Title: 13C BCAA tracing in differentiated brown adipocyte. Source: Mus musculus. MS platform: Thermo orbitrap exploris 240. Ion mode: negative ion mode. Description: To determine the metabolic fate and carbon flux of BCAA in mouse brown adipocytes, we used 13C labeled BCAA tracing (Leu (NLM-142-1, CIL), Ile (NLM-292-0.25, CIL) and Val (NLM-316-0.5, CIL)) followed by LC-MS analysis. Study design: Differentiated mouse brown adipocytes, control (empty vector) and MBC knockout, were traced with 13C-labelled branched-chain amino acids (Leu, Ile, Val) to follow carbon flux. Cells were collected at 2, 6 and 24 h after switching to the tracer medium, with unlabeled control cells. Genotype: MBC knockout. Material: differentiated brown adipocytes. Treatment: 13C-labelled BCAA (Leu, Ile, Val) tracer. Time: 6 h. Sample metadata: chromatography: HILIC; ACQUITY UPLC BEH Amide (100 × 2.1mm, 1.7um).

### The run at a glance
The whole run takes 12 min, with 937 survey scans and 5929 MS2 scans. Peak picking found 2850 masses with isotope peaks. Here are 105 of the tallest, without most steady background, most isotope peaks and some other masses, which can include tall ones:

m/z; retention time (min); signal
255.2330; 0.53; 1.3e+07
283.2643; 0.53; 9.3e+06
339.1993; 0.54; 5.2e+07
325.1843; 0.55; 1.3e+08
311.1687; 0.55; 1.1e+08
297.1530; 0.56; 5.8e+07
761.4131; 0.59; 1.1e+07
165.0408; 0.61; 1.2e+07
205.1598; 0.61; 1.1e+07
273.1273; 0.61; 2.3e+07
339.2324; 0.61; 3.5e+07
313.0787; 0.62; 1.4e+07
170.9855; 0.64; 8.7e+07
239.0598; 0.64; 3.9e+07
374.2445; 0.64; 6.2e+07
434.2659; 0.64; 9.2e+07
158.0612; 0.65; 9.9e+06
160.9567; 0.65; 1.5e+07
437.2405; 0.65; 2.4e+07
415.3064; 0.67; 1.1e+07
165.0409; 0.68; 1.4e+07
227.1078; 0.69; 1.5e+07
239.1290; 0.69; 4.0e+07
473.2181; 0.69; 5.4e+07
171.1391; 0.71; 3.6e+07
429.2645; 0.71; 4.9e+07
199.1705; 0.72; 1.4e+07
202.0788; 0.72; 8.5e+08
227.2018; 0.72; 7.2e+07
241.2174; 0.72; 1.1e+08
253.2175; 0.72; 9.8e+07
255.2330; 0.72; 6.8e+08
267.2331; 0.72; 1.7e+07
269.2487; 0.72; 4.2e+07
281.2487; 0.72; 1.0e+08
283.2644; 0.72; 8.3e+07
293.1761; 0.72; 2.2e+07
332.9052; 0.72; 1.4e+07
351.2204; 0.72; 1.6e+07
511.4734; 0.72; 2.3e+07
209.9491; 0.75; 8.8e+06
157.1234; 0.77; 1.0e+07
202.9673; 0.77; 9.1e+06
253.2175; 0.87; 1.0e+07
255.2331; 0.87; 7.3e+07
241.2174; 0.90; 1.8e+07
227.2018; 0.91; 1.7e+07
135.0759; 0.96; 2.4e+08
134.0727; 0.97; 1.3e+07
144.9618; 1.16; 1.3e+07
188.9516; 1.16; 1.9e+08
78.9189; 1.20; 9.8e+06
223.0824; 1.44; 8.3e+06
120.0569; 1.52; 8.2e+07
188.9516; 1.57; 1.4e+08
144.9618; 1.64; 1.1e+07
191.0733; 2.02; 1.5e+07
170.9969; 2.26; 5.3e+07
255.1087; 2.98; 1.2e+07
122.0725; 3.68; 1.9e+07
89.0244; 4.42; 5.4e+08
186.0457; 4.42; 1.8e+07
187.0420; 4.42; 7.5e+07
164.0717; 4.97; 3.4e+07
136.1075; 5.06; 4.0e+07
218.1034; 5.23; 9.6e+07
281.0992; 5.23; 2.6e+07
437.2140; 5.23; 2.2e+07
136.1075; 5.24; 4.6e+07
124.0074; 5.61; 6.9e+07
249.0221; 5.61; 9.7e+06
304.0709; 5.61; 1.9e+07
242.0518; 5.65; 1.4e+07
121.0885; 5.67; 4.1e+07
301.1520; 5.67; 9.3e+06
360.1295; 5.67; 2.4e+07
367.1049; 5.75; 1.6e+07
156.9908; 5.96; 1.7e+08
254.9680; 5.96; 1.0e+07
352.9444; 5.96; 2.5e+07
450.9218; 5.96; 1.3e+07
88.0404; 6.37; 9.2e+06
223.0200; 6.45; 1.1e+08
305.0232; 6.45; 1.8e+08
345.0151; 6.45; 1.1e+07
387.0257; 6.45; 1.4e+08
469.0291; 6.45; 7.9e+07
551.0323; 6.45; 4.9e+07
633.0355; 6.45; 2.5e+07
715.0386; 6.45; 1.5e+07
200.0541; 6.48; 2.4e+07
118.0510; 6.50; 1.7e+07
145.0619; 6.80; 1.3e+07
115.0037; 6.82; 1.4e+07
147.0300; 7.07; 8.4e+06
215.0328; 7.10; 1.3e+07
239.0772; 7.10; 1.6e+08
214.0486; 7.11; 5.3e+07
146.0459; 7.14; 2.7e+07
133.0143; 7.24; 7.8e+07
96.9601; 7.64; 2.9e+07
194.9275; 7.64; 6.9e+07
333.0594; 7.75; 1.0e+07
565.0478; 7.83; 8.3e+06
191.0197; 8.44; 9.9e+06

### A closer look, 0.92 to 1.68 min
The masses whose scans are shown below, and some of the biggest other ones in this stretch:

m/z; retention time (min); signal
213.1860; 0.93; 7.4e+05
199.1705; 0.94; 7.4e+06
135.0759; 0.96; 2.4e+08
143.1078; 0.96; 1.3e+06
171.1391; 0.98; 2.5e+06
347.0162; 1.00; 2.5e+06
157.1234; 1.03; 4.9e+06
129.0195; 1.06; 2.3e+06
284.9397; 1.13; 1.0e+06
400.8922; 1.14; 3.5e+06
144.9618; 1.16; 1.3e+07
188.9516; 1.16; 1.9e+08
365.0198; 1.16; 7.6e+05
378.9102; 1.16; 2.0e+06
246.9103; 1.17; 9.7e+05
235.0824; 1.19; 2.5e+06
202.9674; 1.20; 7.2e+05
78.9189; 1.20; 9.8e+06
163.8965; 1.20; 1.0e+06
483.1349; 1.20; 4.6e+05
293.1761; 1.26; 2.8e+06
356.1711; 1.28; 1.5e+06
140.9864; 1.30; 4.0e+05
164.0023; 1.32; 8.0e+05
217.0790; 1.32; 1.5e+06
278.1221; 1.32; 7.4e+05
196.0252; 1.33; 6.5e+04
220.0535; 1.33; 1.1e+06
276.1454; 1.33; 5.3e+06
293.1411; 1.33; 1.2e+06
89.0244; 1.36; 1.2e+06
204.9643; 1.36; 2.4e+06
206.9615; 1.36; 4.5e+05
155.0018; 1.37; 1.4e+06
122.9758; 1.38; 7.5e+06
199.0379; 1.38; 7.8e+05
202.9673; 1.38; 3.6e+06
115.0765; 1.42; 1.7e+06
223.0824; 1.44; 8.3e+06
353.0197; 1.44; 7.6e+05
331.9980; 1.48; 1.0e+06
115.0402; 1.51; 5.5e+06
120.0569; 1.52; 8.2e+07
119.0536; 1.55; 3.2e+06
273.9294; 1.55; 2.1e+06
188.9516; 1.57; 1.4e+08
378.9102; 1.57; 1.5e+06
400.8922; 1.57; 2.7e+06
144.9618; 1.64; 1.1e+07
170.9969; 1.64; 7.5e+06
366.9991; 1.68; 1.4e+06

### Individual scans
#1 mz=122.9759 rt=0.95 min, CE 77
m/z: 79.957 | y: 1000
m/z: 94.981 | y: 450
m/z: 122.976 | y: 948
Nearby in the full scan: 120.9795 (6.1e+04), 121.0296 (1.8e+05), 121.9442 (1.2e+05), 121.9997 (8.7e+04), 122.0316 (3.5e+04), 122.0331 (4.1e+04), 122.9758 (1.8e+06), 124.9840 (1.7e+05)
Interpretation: Ion C2H3O4S-, likely [M-H]- of C2H4O4S; structure open. Confidence 1.00. Class: Organic sulfonic acids and derivatives.
Peak formulas, by exact mass:
  m/z 94.981 CH3O3S-
  m/z 122.976 C2H3O4S- (precursor)
Structure candidates for C2H4O4S [M-H]-, most likely first:
  Sulfoacetaldehyde, O=CCS(=O)(=O)O 0.48
  oxirane-2-sulfonic acid, O=S(=O)(O)C1CO1 0.04
  other 0.48

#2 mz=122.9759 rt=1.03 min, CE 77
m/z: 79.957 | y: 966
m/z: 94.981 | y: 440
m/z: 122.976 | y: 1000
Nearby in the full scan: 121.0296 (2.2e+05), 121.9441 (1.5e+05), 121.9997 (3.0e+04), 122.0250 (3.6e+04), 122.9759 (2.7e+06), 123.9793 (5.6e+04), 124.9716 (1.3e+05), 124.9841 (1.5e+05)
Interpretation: Ion C2H3O4S-, likely [M-H]- of C2H4O4S; structure open. Confidence 1.00. Class: Organic sulfonic acids and derivatives.
Peak formulas, by exact mass:
  m/z 94.981 CH3O3S-
  m/z 122.976 C2H3O4S- (precursor)
Structure candidates for C2H4O4S [M-H]-, most likely first:
  Sulfoacetaldehyde, O=CCS(=O)(=O)O 0.48
  oxirane-2-sulfonic acid, O=S(=O)(O)C1CO1 0.04
  other 0.48

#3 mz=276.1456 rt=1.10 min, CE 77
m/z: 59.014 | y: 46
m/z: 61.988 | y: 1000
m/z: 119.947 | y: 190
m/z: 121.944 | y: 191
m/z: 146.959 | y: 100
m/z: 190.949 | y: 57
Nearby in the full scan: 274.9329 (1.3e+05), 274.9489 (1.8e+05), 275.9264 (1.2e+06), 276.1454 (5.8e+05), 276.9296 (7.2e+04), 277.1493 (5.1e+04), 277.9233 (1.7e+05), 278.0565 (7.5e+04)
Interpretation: Formula candidates: C12H22NO6- 0.49. The spectrum may be mixed.

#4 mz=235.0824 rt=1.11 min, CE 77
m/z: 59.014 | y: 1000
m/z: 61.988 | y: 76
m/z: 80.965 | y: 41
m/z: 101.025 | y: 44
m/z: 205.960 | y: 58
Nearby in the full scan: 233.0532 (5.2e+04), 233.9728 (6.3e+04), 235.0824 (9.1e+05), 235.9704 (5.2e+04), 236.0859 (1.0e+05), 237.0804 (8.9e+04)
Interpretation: Best ion formula, uncertain: C9H15O7-. The call may need more than this one scan. Confidence 0.66.
Peak formulas, by exact mass:
  m/z 59.014 C2H3O2-
  m/z 101.025 C4H5O3-

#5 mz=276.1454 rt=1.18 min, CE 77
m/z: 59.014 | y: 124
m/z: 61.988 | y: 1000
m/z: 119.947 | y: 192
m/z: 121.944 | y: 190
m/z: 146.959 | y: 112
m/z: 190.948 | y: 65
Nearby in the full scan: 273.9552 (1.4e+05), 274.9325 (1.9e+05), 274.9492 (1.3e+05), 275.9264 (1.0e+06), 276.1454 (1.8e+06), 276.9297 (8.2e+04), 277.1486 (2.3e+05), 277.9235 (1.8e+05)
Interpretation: By mass alone: 59.014 C2H3O2-. Formula candidates: C12H22NO6- 0.71.

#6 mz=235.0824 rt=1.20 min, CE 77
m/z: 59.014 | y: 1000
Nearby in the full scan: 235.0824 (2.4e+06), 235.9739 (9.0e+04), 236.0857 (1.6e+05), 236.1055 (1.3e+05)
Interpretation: Composition C9H15O7-; not identified further. Confidence 0.98.
Peak formulas, by exact mass:
  m/z 59.014 C2H3O2-

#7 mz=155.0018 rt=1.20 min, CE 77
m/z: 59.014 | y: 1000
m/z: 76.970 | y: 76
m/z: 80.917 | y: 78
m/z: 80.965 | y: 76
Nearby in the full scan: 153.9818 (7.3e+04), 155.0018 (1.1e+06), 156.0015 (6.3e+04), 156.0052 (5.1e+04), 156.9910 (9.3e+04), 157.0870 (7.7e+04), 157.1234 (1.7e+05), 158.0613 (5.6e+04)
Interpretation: Best ion formula, uncertain: C3H7O5S-. This scan alone may not settle the call. Confidence 0.75.
Peak formulas, by exact mass:
  m/z 59.014 C2H3O2-
  m/z 76.970 CHO2S-
  m/z 80.965 HO3S-

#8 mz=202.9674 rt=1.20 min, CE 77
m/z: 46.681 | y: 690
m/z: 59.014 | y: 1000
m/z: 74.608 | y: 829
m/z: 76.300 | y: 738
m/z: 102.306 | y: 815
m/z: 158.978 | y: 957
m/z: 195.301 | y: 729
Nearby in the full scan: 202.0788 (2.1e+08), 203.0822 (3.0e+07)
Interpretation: Ion C8H5Cl2O2-, likely [M-H]- of C8H6Cl2O2; structure open. Much of the strong signal is not assigned to this ion. The spectrum may be mixed.

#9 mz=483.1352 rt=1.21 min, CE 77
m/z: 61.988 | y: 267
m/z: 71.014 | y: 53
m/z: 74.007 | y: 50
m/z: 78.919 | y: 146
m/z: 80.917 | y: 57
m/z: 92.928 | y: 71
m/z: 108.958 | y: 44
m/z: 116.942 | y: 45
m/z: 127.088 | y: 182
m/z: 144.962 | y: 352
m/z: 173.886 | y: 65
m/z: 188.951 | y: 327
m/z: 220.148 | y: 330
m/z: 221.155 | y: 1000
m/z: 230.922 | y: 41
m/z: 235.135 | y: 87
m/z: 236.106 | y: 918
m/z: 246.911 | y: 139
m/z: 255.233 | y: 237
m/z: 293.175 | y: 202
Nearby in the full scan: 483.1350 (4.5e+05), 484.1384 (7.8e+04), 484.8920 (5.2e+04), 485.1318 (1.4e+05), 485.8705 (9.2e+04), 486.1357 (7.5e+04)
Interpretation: By mass alone: 127.088 C6H11N2O-, 71.014 C3H3O2-.

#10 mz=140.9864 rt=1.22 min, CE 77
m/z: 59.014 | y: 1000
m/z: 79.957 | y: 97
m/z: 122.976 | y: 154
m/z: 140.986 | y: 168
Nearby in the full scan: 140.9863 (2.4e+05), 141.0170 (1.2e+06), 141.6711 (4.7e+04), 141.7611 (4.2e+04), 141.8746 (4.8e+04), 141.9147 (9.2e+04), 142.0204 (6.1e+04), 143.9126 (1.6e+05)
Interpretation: Composition C2H5O5S-; not identified further. Confidence 1.00. Class: Organic sulfonic acids and derivatives.
Peak formulas, by exact mass:
  m/z 59.014 C2H3O2-
  m/z 122.976 C2H3O4S-
  m/z 140.986 C2H5O5S- (precursor)

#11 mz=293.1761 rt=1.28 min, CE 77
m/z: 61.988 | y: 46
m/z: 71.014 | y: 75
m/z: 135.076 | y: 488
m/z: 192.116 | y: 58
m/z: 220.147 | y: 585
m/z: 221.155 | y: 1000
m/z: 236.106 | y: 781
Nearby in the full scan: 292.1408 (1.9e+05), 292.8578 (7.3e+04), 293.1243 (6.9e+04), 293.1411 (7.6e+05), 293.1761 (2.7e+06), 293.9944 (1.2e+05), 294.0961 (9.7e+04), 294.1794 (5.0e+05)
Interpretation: [M-H]- of C17H26O4; a weak lead is CC(C)(C)C1=CC(O)(CCC(=O)O)C=C(C(C)(C)C)C1=O or something close to it. Confidence 0.50.
Peak formulas, by exact mass:
  m/z 71.014 C3H3O2-
  m/z 220.147 C14H20O2-•
  m/z 221.155 C14H21O2-
  m/z 236.106 C13H16O4-•
Structure candidates for C17H26O4 [M-H]-, most likely first:
  CC(C)(C)C1=CC(O)(CCC(=O)O)C=C(C(C)(C)C)C1=O 0.47
  2-(3,5-ditert-butyl-4-hydroxyphenoxy)propanoic acid, CC(Oc1cc(C(C)(C)C)c(O)c(C(C)(C)C)c1)C(=O)O 0.10
  other 0.43

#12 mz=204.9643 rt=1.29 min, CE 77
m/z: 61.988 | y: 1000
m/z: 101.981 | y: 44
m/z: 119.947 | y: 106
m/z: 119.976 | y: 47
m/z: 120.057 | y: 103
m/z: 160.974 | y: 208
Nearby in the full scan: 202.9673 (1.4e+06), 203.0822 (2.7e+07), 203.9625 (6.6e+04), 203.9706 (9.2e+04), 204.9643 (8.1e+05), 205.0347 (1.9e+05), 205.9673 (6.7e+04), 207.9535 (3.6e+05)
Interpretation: Reads as inorganic or metal-containing ion. Confidence 0.80.

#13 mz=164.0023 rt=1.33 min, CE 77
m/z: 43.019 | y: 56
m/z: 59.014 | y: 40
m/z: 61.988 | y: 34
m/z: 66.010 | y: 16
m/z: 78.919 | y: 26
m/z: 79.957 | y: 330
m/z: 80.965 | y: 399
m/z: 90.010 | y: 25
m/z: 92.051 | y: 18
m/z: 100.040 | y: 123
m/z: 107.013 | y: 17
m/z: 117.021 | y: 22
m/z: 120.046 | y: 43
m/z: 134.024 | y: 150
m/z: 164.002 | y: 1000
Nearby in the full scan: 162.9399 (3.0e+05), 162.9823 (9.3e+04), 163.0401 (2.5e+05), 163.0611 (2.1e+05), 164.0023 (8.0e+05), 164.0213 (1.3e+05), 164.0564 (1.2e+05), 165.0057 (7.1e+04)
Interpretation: Ion C4H6NO4S-, likely [M-H]- of C4H7NO4S; structure open. Confidence 0.98.
Peak formulas, by exact mass:
  m/z 43.019 C2H3O-
  m/z 59.014 C2H3O2-
  m/z 80.965 HO3S-
  m/z 100.040 C4H6NO2-
  m/z 164.002 C4H6NO4S- (precursor)

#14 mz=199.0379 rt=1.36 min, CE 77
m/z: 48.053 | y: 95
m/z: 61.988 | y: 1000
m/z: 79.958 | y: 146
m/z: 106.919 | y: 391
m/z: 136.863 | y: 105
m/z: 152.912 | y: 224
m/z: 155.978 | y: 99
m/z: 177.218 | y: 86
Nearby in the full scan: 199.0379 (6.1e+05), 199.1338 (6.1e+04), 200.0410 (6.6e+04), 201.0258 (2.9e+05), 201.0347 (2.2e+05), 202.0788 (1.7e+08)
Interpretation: Reads as inorganic or metal-containing ion. Confidence 0.80.

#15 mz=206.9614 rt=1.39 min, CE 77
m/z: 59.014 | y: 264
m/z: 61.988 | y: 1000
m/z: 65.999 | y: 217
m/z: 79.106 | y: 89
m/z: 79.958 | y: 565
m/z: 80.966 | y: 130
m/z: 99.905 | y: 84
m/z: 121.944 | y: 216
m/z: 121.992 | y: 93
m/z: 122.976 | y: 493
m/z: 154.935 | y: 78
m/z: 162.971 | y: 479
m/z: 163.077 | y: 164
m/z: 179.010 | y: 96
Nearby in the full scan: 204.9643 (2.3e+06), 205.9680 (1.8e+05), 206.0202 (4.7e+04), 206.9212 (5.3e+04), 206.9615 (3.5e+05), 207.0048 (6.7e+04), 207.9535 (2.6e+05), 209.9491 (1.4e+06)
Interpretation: Neutral losses: CO2 to 162.971.

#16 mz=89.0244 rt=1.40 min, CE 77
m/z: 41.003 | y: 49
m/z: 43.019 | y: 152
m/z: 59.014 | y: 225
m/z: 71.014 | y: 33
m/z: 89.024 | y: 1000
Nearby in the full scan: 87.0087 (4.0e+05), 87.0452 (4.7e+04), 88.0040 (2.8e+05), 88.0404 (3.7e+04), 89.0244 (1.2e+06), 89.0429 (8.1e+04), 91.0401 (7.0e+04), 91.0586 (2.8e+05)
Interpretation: Composition C3H5O3-; not identified further. Confidence 1.00.
Peak formulas, by exact mass:
  m/z 41.003 C2HO-
  m/z 43.019 C2H3O-
  m/z 59.014 C2H3O2-
  m/z 71.014 C3H3O2-
  m/z 89.024 C3H5O3- (precursor)

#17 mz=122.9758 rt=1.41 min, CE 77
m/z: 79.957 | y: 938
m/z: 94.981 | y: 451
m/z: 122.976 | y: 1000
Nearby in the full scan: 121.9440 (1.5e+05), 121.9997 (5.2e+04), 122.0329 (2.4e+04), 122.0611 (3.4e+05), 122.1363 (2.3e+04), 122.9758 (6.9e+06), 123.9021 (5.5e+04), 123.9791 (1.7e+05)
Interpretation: Ion C2H3O4S-, likely [M-H]- of C2H4O4S; structure open. Confidence 1.00. Class: Organic sulfonic acids and derivatives.
Peak formulas, by exact mass:
  m/z 94.981 CH3O3S-
  m/z 122.976 C2H3O4S- (precursor)
Structure candidates for C2H4O4S [M-H]-, most likely first:
  Sulfoacetaldehyde, O=CCS(=O)(=O)O 0.48
  oxirane-2-sulfonic acid, O=S(=O)(O)C1CO1 0.04
  other 0.48

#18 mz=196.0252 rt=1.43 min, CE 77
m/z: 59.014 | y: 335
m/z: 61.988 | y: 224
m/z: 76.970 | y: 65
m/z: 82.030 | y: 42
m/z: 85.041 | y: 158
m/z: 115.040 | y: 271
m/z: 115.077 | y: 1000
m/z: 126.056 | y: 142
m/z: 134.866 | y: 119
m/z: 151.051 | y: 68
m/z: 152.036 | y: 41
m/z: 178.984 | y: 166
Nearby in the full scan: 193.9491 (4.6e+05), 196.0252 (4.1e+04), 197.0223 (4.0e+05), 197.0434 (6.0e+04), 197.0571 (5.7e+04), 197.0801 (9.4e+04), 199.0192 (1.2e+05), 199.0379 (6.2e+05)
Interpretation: Best ion formula, uncertain: C8H6NO5-. Much of the strong signal is not assigned to this ion.

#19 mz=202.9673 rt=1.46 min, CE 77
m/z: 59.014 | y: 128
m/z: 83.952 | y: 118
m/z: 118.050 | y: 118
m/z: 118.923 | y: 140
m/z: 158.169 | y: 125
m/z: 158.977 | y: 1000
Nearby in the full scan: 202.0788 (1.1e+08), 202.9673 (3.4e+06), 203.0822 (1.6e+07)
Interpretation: Ion C8H5Cl2O2-, likely [M-H]- of C8H6Cl2O2; structure open. Confidence 0.74. The spectrum may be mixed.
Peak formulas, by exact mass:
  m/z 59.014 C2H3O2-
  m/z 158.977 C7H5Cl2-
Structure candidates for C8H6Cl2O2 [M-H]-, most likely first:
  2-(3,4-dichlorophenyl)acetic acid, O=C(O)Cc1ccc(Cl)c(Cl)c1 0.20
  2-chloro-6-(chloromethyl)benzoic acid, O=C(O)c1c(Cl)cccc1CCl 0.07
  5-chloro-2-(chloromethyl)benzoic acid, O=C(O)c1cc(Cl)ccc1CCl 0.05
  other 0.68

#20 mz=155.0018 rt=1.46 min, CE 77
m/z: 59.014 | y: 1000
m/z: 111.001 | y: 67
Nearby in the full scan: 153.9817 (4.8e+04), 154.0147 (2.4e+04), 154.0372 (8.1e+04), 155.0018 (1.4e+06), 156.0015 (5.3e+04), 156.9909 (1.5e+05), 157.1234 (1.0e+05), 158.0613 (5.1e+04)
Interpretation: Best ion formula, uncertain: C3H7O5S-. This scan alone may not settle the call. Confidence 0.75.
Peak formulas, by exact mass:
  m/z 59.014 C2H3O2-

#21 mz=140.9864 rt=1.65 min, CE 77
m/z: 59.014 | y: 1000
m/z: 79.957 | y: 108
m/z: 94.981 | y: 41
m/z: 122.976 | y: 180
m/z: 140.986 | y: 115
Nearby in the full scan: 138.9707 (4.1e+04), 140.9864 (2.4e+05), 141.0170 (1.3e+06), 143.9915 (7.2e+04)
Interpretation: Composition C2H5O5S-; not identified further. Confidence 1.00. Class: Organic sulfonic acids and derivatives.
Peak formulas, by exact mass:
  m/z 59.014 C2H3O2-
  m/z 94.981 CH3O3S-
  m/z 122.976 C2H3O4S-
  m/z 140.986 C2H5O5S- (precursor)

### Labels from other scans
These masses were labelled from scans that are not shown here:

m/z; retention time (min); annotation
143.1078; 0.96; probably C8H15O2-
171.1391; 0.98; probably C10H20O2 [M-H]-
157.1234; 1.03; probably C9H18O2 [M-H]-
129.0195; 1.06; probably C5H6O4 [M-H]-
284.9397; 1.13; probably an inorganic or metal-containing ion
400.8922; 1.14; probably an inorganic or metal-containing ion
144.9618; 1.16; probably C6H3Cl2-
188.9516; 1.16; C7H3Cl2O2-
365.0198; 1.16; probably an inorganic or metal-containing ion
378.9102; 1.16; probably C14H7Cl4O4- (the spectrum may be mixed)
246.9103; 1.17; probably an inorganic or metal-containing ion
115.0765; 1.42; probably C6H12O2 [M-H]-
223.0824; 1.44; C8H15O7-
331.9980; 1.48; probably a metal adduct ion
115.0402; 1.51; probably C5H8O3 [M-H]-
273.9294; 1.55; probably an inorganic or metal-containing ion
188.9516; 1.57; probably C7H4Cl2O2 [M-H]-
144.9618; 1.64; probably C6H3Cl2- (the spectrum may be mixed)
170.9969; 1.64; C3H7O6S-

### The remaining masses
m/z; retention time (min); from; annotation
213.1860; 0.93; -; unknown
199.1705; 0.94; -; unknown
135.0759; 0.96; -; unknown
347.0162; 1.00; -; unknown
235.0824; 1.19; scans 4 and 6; tentatively C9H15O7-
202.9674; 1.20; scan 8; probably C8H6Cl2O2 [M-H]- (the spectrum may be mixed)
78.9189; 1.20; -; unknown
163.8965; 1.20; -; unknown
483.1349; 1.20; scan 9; unknown
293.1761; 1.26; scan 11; tentatively CC(C)(C)C1=CC(O)(CCC(=O)O)C=C(C(C)(C)C)C1=O or an isomer, C17H26O4 [M-H]-, usually a lab contaminant
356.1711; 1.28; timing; probably [M+NO3]- of the molecule that gives 293.1761 (tentatively CC(C)(C)C1=CC(O)(CCC(=O)O)C=C(C(C)(C)C)C1=O or an isomer), usually a lab contaminant
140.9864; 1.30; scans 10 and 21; C2H5O5S-
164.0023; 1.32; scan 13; probably C4H7NO4S [M-H]-
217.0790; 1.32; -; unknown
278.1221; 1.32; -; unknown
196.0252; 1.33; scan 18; tentatively C8H6NO5- (the spectrum may be mixed)
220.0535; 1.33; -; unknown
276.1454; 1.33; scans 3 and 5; unknown
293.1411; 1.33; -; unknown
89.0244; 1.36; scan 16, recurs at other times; C3H5O3- (perhaps background, or a peak's tail)
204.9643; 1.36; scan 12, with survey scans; probably an isotope peak of 202.9673
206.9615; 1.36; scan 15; unknown
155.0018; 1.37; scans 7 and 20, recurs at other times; tentatively C3H7O5S- (perhaps background, or a peak's tail)
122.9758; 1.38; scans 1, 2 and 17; probably C2H4O4S [M-H]-
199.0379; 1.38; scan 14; probably an inorganic or metal-containing ion
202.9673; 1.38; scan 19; probably C8H6Cl2O2 [M-H]- (the spectrum may be mixed)
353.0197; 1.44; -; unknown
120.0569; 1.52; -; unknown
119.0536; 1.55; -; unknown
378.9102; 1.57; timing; probably [2M-H]- of the molecule that gives 188.9516 (C7H4Cl2O2)
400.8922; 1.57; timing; probably [2M+Na-2H]- of the molecule that gives 188.9516 (C7H4Cl2O2)
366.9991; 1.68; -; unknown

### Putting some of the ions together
- At 1.26 min, 2 masses probably come from one molecule, tentatively CC(C)(C)C1=CC(O)(CCC(=O)O)C=C(C(C)(C)C)C1=O or an isomer (C17H26O4), usually a lab contaminant: 293.1761 [M-H]- and 356.1711 [M+NO3]-.
- At 1.57 min, 3 masses probably come from one molecule, C7H4Cl2O2: 188.9516 [M-H]-, 378.9102 [2M-H]- and 400.8922 [2M+Na-2H]-.